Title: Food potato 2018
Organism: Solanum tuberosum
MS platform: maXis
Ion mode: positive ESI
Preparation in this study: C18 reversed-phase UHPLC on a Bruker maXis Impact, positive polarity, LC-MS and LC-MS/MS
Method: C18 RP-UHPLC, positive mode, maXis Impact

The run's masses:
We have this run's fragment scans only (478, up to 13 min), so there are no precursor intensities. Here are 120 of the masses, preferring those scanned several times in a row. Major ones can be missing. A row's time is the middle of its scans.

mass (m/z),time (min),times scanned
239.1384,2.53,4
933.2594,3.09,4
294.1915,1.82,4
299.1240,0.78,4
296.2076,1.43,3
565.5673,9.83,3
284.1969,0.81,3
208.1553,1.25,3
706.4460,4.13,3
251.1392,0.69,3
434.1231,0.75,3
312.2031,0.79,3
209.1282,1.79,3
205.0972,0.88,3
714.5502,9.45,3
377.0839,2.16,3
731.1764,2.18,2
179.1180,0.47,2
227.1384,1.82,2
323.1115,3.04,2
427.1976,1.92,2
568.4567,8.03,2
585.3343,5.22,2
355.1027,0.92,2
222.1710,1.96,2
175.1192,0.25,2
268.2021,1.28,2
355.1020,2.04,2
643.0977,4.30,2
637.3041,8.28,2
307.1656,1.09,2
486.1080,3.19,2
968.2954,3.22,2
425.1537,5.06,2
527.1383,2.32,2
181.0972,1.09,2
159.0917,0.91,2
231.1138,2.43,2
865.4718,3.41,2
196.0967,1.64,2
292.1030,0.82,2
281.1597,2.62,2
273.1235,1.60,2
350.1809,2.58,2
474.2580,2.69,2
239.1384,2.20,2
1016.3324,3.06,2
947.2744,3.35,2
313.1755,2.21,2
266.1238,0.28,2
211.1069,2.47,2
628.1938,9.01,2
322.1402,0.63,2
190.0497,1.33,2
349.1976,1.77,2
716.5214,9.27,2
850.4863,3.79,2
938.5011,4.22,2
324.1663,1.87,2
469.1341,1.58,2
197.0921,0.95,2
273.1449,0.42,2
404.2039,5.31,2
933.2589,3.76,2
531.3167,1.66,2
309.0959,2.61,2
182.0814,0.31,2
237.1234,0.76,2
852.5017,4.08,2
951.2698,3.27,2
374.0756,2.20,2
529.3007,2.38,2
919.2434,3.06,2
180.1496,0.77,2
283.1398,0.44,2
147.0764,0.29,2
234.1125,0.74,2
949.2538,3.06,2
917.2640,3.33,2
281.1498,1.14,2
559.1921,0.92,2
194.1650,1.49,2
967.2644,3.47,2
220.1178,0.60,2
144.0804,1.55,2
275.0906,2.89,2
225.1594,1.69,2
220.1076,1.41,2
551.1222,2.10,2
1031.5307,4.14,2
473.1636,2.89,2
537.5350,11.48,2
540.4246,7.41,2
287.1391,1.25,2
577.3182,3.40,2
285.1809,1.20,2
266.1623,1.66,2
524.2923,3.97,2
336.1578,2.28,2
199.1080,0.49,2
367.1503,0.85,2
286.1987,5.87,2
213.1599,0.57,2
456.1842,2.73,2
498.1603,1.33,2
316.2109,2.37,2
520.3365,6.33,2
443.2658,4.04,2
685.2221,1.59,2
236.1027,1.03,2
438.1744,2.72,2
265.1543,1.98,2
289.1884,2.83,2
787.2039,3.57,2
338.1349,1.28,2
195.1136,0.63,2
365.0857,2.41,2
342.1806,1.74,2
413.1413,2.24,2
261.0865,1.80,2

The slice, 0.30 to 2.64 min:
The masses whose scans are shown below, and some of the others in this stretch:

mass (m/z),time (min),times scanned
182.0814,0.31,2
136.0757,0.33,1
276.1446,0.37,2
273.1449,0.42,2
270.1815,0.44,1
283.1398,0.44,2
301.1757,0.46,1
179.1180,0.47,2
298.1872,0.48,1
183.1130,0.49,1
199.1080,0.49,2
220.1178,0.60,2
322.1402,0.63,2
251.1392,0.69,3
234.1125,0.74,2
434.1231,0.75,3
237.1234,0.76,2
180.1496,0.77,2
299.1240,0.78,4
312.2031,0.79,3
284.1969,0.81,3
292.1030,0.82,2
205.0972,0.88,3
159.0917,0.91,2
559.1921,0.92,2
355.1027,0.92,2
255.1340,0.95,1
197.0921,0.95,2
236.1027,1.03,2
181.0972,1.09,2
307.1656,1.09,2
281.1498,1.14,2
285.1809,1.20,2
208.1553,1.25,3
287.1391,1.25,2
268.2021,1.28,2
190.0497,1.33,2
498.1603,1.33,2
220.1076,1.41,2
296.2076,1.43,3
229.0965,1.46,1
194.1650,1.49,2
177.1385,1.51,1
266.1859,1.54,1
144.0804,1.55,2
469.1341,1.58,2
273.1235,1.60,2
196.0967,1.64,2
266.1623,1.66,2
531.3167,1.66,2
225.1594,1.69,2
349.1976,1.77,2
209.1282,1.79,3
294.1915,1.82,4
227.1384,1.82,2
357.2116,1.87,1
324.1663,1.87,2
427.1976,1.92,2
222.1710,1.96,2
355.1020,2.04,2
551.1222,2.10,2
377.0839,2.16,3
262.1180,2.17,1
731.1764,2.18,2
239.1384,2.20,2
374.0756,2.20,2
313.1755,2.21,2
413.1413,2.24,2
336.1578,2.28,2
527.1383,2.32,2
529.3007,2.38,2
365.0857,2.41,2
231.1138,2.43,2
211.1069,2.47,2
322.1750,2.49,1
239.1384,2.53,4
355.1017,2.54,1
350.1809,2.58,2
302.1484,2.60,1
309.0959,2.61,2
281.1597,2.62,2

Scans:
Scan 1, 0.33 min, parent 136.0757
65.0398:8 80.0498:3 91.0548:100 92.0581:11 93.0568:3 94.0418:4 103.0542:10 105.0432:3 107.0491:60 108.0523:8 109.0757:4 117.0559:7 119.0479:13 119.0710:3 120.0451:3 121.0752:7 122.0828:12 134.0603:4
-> The ion is C8H10NO+. Possibly formed in the source.
Assigned peaks:
119.0479 C8H7O+ loss of NH3
107.0491 C7H7O+ loss of CH3N
91.0548 C7H7+ loss of CH3NO

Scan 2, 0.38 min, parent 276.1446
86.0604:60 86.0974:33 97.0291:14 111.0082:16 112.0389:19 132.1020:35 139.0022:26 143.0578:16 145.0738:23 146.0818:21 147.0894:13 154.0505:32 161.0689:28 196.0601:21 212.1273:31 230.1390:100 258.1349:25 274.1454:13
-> Ion formula probably C12H22NO6+. Likely class: Carboxylic acids and derivatives.
Assigned peaks:
258.1349 C12H20NO5+ loss of H2O
230.1390 C11H20NO4+ loss of CH2O2
212.1273 C11H18NO3+ loss of CH2O2 + H2O
196.0601 C9H10NO4+
146.0818 C6H12NO3+
132.1020 C6H14NO2+
112.0389 C5H6NO2+
111.0082 C5H3O3+
97.0291 C5H5O2+
86.0974 C5H12N+
86.0604 C4H8NO+

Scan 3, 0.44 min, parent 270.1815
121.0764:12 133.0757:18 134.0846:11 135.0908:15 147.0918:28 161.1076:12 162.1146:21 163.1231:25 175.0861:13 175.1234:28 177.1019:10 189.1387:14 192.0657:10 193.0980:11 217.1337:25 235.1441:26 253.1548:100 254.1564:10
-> Ion formula probably C13H24N3O3+.
Assigned peaks:
253.1548 C13H21N2O3+ loss of NH3
235.1441 C13H19N2O2+ loss of H2O + NH3
217.1337 C13H17N2O+ loss of 2 H2O + NH3
193.0980 C10H13N2O2+
189.1387 C12H17N2+
177.1019 C10H13N2O+
175.1234 C11H15N2+
175.0861 C10H11N2O+
163.1231 C10H15N2+
162.1146 C10H14N2+•
161.1076 C10H13N2+
147.0918 C9H11N2+
135.0908 C8H11N2+
134.0846 C8H10N2+•
133.0757 C8H9N2+
121.0764 C7H9N2+

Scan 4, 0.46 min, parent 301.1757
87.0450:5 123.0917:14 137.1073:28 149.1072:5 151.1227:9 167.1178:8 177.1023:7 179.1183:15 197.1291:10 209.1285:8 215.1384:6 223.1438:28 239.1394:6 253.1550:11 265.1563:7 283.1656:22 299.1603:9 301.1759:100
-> Ion C14H25N2O5+; neutral C14H24N2O5, RDBE 4; structure open.
Assigned peaks:
301.1759 C14H25N2O5+ (precursor)
283.1656 C14H23N2O4+ loss of H2O
253.1550 C13H21N2O3+ loss of CH4O2
239.1394 C12H19N2O3+ loss of C2H6O2
223.1438 C12H19N2O2+ loss of C2H6O3
215.1384 C10H19N2O3+ loss of C4H6O2
209.1285 C11H17N2O2+ loss of C3H8O3
197.1291 C10H17N2O2+
179.1183 C10H15N2O+
167.1178 C9H15N2O+
151.1227 C9H15N2+
149.1072 C9H13N2+
137.1073 C8H13N2+
123.0917 C7H11N2+
87.0450 C4H7O2+

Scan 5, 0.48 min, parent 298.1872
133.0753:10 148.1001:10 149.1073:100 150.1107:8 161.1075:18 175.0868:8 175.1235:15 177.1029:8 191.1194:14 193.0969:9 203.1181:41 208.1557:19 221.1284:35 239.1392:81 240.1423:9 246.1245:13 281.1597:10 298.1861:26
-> Ion formula probably C13H24N5O3+.
Assigned peaks:
298.1861 C13H24N5O3+ (precursor)
281.1597 C13H21N4O3+ loss of NH3
239.1392 C12H19N2O3+ loss of CH5N3
221.1284 C12H17N2O2+ loss of CH7N3O
208.1557 C10H18N5+ loss of C3H6O3
203.1181 C12H15N2O+
193.0969 C10H13N2O2+
177.1029 C10H13N2O+
175.1235 C11H15N2+
175.0868 C10H11N2O+
161.1075 C10H13N2+
149.1073 C9H13N2+
133.0753 C8H9N2+

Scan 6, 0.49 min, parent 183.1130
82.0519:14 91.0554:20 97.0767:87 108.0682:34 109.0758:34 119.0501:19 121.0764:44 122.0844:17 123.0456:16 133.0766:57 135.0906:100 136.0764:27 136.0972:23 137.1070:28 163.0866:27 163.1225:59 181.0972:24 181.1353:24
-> C9H15N2O2+; most likely C9H14N2O2 as [M+H]+. No structure assigned.
Assigned peaks:
137.1070 C8H13N2+ loss of CH2O2
136.0764 C8H10NO+ loss of CH5NO
135.0906 C8H11N2+ loss of CH4O2
133.0766 C8H9N2+
122.0844 C7H10N2+•
121.0764 C7H9N2+ loss of C2H6O2
119.0501 C8H7O+
109.0758 C6H9N2+ loss of C3H6O2
108.0682 C6H8N2+•
97.0767 C5H9N2+ loss of C4H6O2

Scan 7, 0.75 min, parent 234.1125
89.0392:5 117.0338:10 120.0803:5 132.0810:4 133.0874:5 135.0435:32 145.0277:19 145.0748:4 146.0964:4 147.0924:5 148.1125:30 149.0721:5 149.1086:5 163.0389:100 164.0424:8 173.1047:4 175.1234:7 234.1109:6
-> Ion formula probably C13H16NO3+. Likely class: Cinnamic acids and derivatives.
Assigned peaks:
234.1109 C13H16NO3+ (precursor)
163.0389 C9H7O3+ loss of C4H9N
148.1125 C10H14N+ loss of C3H2O3
145.0277 C9H5O2+ loss of C4H11NO
135.0435 C8H7O2+ loss of C5H9NO
132.0810 C9H10N+
120.0803 C8H10N+
117.0338 C8H5O+
89.0392 C7H5+
Candidates, with the chance of each:
3-(3,4-dihydroxyphenyl)-1-pyrrolidin-1-ylprop-2-en-1-one, O=C(C=Cc1ccc(O)c(O)c1)N1CCCC1 as [M+H]+: 0.14
CC(C)(O)CNC(=O)C=Cc1ccc(O)c(O)c1 as [M+H-H2O]+ (in silico): 0.06
none of these: 0.80

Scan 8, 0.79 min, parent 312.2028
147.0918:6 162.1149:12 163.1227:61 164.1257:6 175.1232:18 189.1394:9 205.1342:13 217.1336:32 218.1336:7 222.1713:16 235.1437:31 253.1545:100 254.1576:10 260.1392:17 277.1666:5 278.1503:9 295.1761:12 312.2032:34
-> Ion formula probably C14H26N5O3+.
Assigned peaks:
312.2032 C14H26N5O3+ (precursor)
295.1761 C14H23N4O3+ loss of NH3
277.1666 C14H21N4O2+ loss of H2O + NH3
253.1545 C13H21N2O3+ loss of CH5N3
235.1437 C13H19N2O2+ loss of CH7N3O
222.1713 C11H20N5+ loss of C3H6O3
217.1336 C13H17N2O+
205.1342 C12H17N2O+
189.1394 C12H17N2+
175.1232 C11H15N2+
163.1227 C10H15N2+
162.1149 C10H14N2+•
147.0918 C9H11N2+

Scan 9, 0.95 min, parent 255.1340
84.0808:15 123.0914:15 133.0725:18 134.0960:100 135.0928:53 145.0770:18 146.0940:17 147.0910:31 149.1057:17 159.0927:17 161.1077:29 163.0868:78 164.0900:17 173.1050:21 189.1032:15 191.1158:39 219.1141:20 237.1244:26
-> C12H19N2O4+; most likely C12H18N2O4 as [M+H]+. No structure assigned.
Assigned peaks:
237.1244 C12H17N2O3+ loss of H2O
189.1032 C11H13N2O+
163.0868 C9H11N2O+ loss of C3H8O3
161.1077 C10H13N2+ loss of C2H6O4
149.1057 C9H13N2+
147.0910 C9H11N2+
134.0960 C9H12N+
123.0914 C7H11N2+
84.0808 C5H10N+

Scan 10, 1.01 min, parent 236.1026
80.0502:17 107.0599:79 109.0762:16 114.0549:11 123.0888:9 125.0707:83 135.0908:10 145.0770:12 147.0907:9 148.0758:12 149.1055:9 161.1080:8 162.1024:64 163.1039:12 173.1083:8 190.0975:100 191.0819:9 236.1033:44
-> C11H14N3O3+; most likely C11H13N3O3 as [M+H]+. No structure assigned.
Assigned peaks:
236.1033 C11H14N3O3+ (precursor)
191.0819 C10H11N2O2+ loss of CH3NO
190.0975 C10H12N3O+ loss of CH2O2
162.1024 C9H12N3+ loss of C2H2O3
161.1080 C10H13N2+ loss of CHNO3
148.0758 C9H10NO+ loss of C2H4N2O2
147.0907 C9H11N2+ loss of C2H3NO3
135.0908 C8H11N2+
125.0707 C6H9N2O+
114.0549 C5H8NO2+
109.0762 C6H9N2+
107.0599 C6H7N2+
80.0502 C5H6N+

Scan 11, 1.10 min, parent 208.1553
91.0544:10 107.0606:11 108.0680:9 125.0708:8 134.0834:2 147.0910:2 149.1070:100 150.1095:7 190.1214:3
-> C10H18N5+; most likely C10H17N5 as [M+H]+. No structure assigned.
Assigned peaks:
149.1070 C9H13N2+ loss of CH5N3
107.0606 C6H7N2+
91.0544 C7H7+

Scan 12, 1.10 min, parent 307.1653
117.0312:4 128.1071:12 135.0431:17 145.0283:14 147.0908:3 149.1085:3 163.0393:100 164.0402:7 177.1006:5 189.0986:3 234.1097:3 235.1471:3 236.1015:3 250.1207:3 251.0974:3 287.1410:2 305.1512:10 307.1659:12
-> C16H23N2O4+; most likely C16H22N2O4 as [M+H]+. No structure assigned. Likely class: Cinnamic acids and derivatives.
Assigned peaks:
307.1659 C16H23N2O4+ (precursor)
177.1006 C10H13N2O+
163.0393 C9H7O3+
145.0283 C9H5O2+
135.0431 C8H7O2+
128.1071 C7H14NO+
Candidates for C16H22N2O4 [M+H]+, with the chance of each:
CCC(=O)NCCCCNC(=O)C=Cc1ccc(O)c(O)c1 (in silico): 0.16
CC(=O)NCCCCCNC(=O)C=Cc1ccc(O)c(O)c1 (in silico): 0.05
none of these: 0.79

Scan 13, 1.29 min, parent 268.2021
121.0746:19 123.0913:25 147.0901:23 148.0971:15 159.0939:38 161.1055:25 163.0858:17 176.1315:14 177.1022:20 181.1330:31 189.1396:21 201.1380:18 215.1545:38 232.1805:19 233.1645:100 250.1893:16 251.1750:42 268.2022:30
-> C14H26N3O2+; most likely C14H25N3O2 as [M+H]+. No structure assigned.
Assigned peaks:
268.2022 C14H26N3O2+ (precursor)
251.1750 C14H23N2O2+ loss of NH3
250.1893 C14H24N3O+ loss of H2O
233.1645 C14H21N2O+ loss of H2O + NH3
232.1805 C14H22N3+ loss of 2 H2O
215.1545 C14H19N2+ loss of 2 H2O + NH3
201.1380 C13H17N2+
189.1396 C12H17N2+
181.1330 C10H17N2O+ loss of C4H9NO
176.1315 C11H16N2+•
147.0901 C9H11N2+
123.0913 C7H11N2+
121.0746 C7H9N2+

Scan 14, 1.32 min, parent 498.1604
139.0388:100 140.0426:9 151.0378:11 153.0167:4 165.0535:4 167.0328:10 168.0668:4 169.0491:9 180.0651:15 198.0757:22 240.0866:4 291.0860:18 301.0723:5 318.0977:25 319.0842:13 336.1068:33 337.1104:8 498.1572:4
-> C22H28NO12+; most likely C22H27NO12 as [M+H]+. No structure assigned.
Assigned peaks:
498.1572 C22H28NO12+ (precursor)
336.1068 C16H18NO7+
319.0842 C9H19O12+
318.0977 C16H16NO6+
291.0860 C15H15O6+
240.0866 C11H14NO5+
198.0757 C9H12NO4+
180.0651 C9H10NO3+
169.0491 C8H9O4+
167.0328 C8H7O4+
165.0535 C9H9O3+
153.0167 C7H5O4+
151.0378 C8H7O3+
139.0388 C7H7O3+

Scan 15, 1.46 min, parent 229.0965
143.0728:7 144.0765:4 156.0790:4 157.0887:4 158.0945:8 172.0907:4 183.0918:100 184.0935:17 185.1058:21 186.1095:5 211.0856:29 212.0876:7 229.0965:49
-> C13H13N2O2+; most likely C13H12N2O2 as [M+H]+. No structure assigned.
Assigned peaks:
229.0965 C13H13N2O2+ (precursor)
211.0856 C13H11N2O+ loss of H2O
185.1058 C12H13N2+ loss of CO2
183.0918 C12H11N2+ loss of CH2O2

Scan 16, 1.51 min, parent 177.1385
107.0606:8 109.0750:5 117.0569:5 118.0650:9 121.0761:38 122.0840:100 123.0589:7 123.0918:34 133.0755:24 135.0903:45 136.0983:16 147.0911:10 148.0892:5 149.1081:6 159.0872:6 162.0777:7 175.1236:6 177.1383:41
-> C11H17N2+; most likely C11H16N2 as [M+H]+. No structure assigned.
Assigned peaks:
177.1383 C11H17N2+ (precursor)
149.1081 C9H13N2+ loss of C2H4
147.0911 C9H11N2+ loss of C2H6
136.0983 C8H12N2+•
135.0903 C8H11N2+ loss of C3H6
133.0755 C8H9N2+ loss of C3H8
123.0918 C7H11N2+ loss of C4H6
122.0840 C7H10N2+•
121.0761 C7H9N2+ loss of C4H8
118.0650 C8H8N+ loss of C3H9N
109.0750 C6H9N2+ loss of C5H8
107.0606 C6H7N2+ loss of C5H10

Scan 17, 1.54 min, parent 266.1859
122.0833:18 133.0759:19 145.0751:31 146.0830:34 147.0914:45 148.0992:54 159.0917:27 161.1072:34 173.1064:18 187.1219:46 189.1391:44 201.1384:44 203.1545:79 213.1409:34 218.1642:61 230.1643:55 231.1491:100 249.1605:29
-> Ion formula probably C14H24N3O2+.
Assigned peaks:
249.1605 C14H21N2O2+ loss of NH3
231.1491 C14H19N2O+ loss of H2O + NH3
230.1643 C14H20N3+ loss of 2 H2O
218.1642 C13H20N3+ loss of CH4O2
203.1545 C13H19N2+ loss of CH5NO2
201.1384 C13H17N2+
189.1391 C12H17N2+ loss of C2H7NO2
187.1219 C12H15N2+
173.1064 C11H13N2+
161.1072 C10H13N2+
148.0992 C9H12N2+•
147.0914 C9H11N2+
146.0830 C9H10N2+•
145.0751 C9H9N2+
133.0759 C8H9N2+
122.0833 C7H10N2+•

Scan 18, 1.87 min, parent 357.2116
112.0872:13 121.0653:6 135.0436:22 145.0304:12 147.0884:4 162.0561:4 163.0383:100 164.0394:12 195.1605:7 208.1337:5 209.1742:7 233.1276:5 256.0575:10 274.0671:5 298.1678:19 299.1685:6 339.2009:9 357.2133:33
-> Ion formula probably C16H29N4O5+. A better scan would help confirm this.
Assigned peaks:
357.2133 C16H29N4O5+ (precursor)
339.2009 C16H27N4O4+ loss of H2O
233.1276 C13H17N2O2+
209.1742 C11H21N4+
208.1337 C12H18NO2+
195.1605 C10H19N4+
163.0383 C9H7O3+
135.0436 C8H7O2+
121.0653 C8H9O+
112.0872 C5H10N3+

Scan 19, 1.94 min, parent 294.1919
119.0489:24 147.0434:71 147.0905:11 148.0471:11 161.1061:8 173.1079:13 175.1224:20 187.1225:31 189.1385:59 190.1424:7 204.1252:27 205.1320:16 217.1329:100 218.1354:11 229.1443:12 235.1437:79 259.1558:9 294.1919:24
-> C14H24N5O2+; most likely C14H23N5O2 as [M+H]+. No structure assigned.
Assigned peaks:
294.1919 C14H24N5O2+ (precursor)
259.1558 C14H19N4O+ loss of H2O + NH3
235.1437 C13H19N2O2+ loss of CH5N3
229.1443 C13H17N4+
217.1329 C13H17N2O+ loss of CH7N3O
205.1320 C12H17N2O+ loss of C2H7N3O
189.1385 C12H17N2+
187.1225 C12H15N2+
175.1224 C11H15N2+
173.1079 C11H13N2+
161.1061 C10H13N2+
147.0905 C9H11N2+
147.0434 C9H7O2+
119.0489 C8H7O+

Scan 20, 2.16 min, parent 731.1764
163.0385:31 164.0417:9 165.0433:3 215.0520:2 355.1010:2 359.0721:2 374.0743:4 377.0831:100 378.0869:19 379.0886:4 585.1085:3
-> The ion is C32H36NaO18+. Likely class: Organooxygen compounds.
Assigned peaks:
163.0385 C9H7O3+

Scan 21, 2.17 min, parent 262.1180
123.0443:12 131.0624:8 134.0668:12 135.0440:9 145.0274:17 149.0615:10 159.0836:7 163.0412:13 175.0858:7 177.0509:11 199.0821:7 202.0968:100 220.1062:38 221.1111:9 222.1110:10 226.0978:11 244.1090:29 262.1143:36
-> Formula only (level 4): C13H15N3O3, [M+H]+.
Assigned peaks:
244.1090 C13H14N3O2+ loss of H2O
226.0978 C13H12N3O+ loss of 2 H2O
220.1062 C11H14N3O2+ loss of C2H2O
202.0968 C11H12N3O+ loss of C2H4O2
175.0858 C10H11N2O+ loss of C3H5NO2
145.0274 C9H5O2+
135.0440 C8H7O2+
123.0443 C7H7O2+

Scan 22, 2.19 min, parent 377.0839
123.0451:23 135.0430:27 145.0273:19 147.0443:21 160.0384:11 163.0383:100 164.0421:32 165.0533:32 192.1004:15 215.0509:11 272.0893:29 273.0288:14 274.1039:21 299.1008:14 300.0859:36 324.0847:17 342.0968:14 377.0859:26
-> [M+Na]+ of C16H18O9; probably Chlorogenic Acid, O=C(C=Cc1ccc(O)c(O)c1)OC1CC(O)(C(=O)O)CC(O)C1O or a near isomer.
Assigned peaks:
377.0859 C16H18NaO9+ (precursor)
324.0847 C15H16O8+•
272.0893 C12H16O7+•
215.0509 C7H12NaO6+
165.0533 C9H9O3+
163.0383 C9H7O3+
147.0443 C9H7O2+
145.0273 C9H5O2+
135.0430 C8H7O2+
Candidates for C16H18O9 [M+Na]+, with the chance of each:
Chlorogenic Acid, O=C(C=Cc1ccc(O)c(O)c1)OC1CC(O)(C(=O)O)CC(O)C1O: 0.27
Cryptochlorogenic acid, O=C(C=Cc1ccc(O)c(O)c1)OC1C(O)CC(O)(C(=O)O)CC1O: 0.10
1-Caffeoylquinic acid, O=C(C=Cc1ccc(O)c(O)c1)OC1(C(=O)O)CC(O)C(O)C(O)C1: 0.06
O=C(C=Cc1ccc(O)c(O)c1)OC1CC(O)CC(O)(C(=O)O)C1O: 0.05
3-O-caffeoyl-2-(2-propyl)-2-hydroxybutanedioic acid, CC(C)C(O)(C(=O)O)C(OC(=O)C=Cc1ccc(O)c(O)c1)C(=O)O: 0.04
none of these: 0.48

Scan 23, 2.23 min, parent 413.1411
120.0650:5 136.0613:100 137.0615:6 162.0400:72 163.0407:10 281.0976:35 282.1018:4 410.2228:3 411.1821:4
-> N6-Threonylcarbamoyladenosine, C15H20N6O8, [M+H]+, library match (level 2). SMILES CC(O)C(NC(=O)Nc1ncnc2c1ncn2C1OC(CO)C(O)C1O)C(=O)O.
Assigned peaks:
120.0650 C4H10NO3+ (*NC(C(=O)O)C(C)O)

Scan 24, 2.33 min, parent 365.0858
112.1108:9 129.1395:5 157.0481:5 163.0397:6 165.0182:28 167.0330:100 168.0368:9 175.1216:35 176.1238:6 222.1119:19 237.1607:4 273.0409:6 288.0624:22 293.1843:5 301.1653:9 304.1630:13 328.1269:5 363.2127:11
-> C17H17O9+; most likely C17H16O9 as [M+H]+. No structure assigned.
Assigned peaks:
288.0624 C15H12O6+•
273.0409 C14H9O6+ loss of C3H8O3
167.0330 C8H7O4+
165.0182 C8H5O4+
163.0397 C9H7O3+
157.0481 C7H9O4+

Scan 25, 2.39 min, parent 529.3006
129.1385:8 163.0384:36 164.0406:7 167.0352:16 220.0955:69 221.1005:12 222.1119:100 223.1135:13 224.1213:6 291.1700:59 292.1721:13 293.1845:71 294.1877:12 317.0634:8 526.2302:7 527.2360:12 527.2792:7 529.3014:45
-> C28H41N4O6+; most likely C28H40N4O6 as [M+H]+. No structure assigned. Likely class: Phenols.
Assigned peaks:
529.3014 C28H41N4O6+ (precursor)
293.1845 C16H25N2O3+
291.1700 C16H23N2O3+
222.1119 C12H16NO3+
220.0955 C12H14NO3+
163.0384 C9H7O3+
129.1385 C7H17N2+

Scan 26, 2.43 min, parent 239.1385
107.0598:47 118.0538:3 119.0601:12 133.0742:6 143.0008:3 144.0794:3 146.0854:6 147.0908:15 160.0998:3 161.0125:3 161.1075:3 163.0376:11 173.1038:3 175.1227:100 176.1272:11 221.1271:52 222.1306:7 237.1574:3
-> C12H19N2O3+; most likely C12H18N2O3 as [M+H]+. No structure assigned.
Assigned peaks:
221.1271 C12H17N2O2+ loss of H2O
175.1227 C11H15N2+ loss of CH2O2 + H2O
147.0908 C9H11N2+ loss of C3H8O3
119.0601 C7H7N2+
107.0598 C6H7N2+

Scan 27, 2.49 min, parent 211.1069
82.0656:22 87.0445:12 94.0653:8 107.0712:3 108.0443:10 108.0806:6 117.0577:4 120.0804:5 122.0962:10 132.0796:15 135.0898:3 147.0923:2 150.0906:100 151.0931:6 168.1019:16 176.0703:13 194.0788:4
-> C10H15N2O3+; most likely C10H14N2O3 as [M+H]+. No structure assigned.
Assigned peaks:
176.0703 C10H10NO2+ loss of H2O + NH3
168.1019 C9H14NO2+ loss of HNCO
150.0906 C9H12NO+ loss of CH3NO2
132.0796 C9H10N+ loss of CH5NO3
122.0962 C8H12N+ loss of C2H3NO3
120.0804 C8H10N+ loss of C2H5NO3
108.0806 C7H10N+
108.0443 C6H6NO+
94.0653 C6H8N+
87.0445 C4H7O2+
82.0656 C5H8N+

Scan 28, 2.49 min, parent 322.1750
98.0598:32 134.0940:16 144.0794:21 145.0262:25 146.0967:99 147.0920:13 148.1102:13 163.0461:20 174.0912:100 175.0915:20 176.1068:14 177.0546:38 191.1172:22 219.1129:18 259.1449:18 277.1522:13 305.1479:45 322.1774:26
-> C16H24N3O4+; most likely C16H23N3O4 as [M+H]+. No structure assigned.
Assigned peaks:
322.1774 C16H24N3O4+ (precursor)
305.1479 C16H21N2O4+ loss of NH3
277.1522 C15H21N2O3+ loss of CH3NO
259.1449 C15H19N2O2+ loss of CH5NO2
219.1129 C12H15N2O2+
191.1172 C11H15N2O+
177.0546 C10H9O3+
176.1068 C11H14NO+
174.0912 C11H12NO+
147.0920 C9H11N2+
146.0967 C10H12N+
144.0794 C10H10N+
98.0598 C5H8NO+

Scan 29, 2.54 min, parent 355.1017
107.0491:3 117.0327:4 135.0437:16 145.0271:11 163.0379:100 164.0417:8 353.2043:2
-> Putatively Chlorogenic Acid (C16H18O9, [M+H]+): O=C(C=Cc1ccc(O)c(O)c1)OC1CC(O)(C(=O)O)CC(O)C1O The spectrum does not separate it from Cryptochlorogenic acid (O=C(C=Cc1ccc(O)c(O)c1)OC1C(O)CC(O)(C(=O)O)CC1O).
Assigned peaks:
163.0379 C9H7O3+
145.0271 C9H5O2+
135.0437 C8H7O2+
117.0327 C8H5O+

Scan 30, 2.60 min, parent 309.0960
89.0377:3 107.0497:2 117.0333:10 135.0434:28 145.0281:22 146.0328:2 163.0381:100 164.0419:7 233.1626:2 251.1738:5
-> The ion is C15H17O7+.
Assigned peaks:
163.0381 C9H7O3+
145.0281 C9H5O2+
135.0434 C8H7O2+
117.0333 C8H5O+

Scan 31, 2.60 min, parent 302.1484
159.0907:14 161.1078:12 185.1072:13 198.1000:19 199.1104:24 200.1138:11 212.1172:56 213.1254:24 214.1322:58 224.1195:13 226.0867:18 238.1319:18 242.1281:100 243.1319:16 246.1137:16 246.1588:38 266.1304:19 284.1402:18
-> C16H20N3O3+; most likely C16H19N3O3 as [M+H]+. No structure assigned.
Assigned peaks:
284.1402 C16H18N3O2+ loss of H2O
246.1588 C14H20N3O+ loss of C2O2
246.1137 C14H16NO3+ loss of C2H4N2
242.1281 C14H16N3O+ loss of C2H4O2
238.1319 C15H16N3+ loss of CH2O2 + H2O
226.0867 C14H12NO2+ loss of C2H8N2O
214.1322 C13H16N3+ loss of C3H4O3
212.1172 C13H14N3+ loss of C3H6O3
199.1104 C14H15O+
198.1000 C9H14N2O3+•
185.1072 C12H13N2+
161.1078 C10H13N2+
159.0907 C10H11N2+

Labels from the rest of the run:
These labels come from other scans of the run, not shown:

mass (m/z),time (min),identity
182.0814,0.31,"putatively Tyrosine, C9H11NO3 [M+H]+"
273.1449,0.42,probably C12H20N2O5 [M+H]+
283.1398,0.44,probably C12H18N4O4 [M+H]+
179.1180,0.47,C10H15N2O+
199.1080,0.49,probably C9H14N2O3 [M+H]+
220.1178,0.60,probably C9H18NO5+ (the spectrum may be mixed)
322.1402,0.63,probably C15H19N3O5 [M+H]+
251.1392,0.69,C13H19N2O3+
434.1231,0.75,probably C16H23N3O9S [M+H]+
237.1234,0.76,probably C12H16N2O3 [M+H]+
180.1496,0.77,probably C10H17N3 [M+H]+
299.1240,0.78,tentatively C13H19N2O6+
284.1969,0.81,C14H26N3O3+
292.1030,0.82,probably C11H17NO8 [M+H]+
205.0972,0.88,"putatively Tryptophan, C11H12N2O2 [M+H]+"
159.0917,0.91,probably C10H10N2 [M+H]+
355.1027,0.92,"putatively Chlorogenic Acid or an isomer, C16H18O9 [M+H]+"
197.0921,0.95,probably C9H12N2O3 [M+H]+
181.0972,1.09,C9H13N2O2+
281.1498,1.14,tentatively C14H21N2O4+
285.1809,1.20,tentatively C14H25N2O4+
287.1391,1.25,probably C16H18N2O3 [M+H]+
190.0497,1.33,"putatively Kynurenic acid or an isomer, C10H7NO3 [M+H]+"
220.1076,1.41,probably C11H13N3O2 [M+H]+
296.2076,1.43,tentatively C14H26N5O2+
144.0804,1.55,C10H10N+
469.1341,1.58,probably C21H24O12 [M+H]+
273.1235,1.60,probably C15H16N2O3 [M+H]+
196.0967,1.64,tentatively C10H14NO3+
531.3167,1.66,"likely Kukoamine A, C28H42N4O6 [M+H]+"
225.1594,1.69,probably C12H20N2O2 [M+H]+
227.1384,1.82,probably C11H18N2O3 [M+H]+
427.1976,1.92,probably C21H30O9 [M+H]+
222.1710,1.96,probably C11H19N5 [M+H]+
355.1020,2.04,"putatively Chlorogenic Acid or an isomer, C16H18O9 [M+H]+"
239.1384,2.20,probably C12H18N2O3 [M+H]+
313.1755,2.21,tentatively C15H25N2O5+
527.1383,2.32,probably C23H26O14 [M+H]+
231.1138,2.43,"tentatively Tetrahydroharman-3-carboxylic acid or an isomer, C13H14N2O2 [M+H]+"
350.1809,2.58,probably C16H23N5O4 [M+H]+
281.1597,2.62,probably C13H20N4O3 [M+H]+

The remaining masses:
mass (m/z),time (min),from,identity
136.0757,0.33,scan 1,C8H10NO+
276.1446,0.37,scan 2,tentatively C12H22NO6+
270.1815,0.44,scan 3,tentatively C13H24N3O3+
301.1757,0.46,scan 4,C14H25N2O5+
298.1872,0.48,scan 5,tentatively C13H24N5O3+
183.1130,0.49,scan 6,probably C9H14N2O2 [M+H]+
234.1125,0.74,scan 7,tentatively C13H16NO3+
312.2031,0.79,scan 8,tentatively C14H26N5O3+
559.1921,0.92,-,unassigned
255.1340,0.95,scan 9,probably C12H18N2O4 [M+H]+
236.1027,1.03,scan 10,probably C11H13N3O3 [M+H]+
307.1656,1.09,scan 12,probably C16H22N2O4 [M+H]+
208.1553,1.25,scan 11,probably C10H17N5 [M+H]+
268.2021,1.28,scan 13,probably C14H25N3O2 [M+H]+
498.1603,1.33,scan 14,probably C22H27NO12 [M+H]+
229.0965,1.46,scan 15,probably C13H12N2O2 [M+H]+
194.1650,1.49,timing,probably [M+NH4]+ of the molecule that gives 177.1385 (C11H16N2)
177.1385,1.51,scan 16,probably C11H16N2 [M+H]+
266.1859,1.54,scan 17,tentatively C14H24N3O2+
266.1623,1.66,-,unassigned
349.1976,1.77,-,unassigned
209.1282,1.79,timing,probably [M+H-H2O]+ of the molecule that gives 227.1384 (C11H18N2O3)
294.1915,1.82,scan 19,probably C14H23N5O2 [M+H]+
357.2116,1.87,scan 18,tentatively C16H29N4O5+
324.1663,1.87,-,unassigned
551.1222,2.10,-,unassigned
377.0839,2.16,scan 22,"likely Chlorogenic Acid or an isomer, C16H18O9 [M+Na]+"
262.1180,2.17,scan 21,probably C13H15N3O3 [M+H]+
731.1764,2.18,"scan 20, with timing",probably [2M+Na]+ of the molecule that gives 377.0839 (likely Chlorogenic Acid or an isomer)
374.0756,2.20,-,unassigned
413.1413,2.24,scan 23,"putatively N6-Threonylcarbamoyladenosine, C15H20N6O8 [M+H]+"
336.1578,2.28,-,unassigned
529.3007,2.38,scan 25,probably C28H40N4O6 [M+H]+
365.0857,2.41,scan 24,probably C17H16O9 [M+H]+
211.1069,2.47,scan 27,probably C10H14N2O3 [M+H]+
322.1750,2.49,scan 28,probably C16H23N3O4 [M+H]+
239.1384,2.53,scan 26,probably C12H18N2O3 [M+H]+
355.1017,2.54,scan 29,"putatively Chlorogenic Acid or an isomer, C16H18O9 [M+H]+"
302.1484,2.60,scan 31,probably C16H19N3O3 [M+H]+
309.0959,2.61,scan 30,C15H17O7+

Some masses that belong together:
- At 1.51 min, 2 masses probably come from one molecule, C11H16N2: 177.1385 [M+H]+ and 194.1650 [M+NH4]+.
- At 1.82 min, 2 masses probably come from one molecule, C11H18N2O3: 227.1384 [M+H]+ and 209.1282 [M+H-H2O]+.
- At 2.16 min, 2 masses probably come from one molecule, likely Chlorogenic Acid or an isomer (C16H18O9): 377.0839 [M+Na]+ and 731.1764 [2M+Na]+.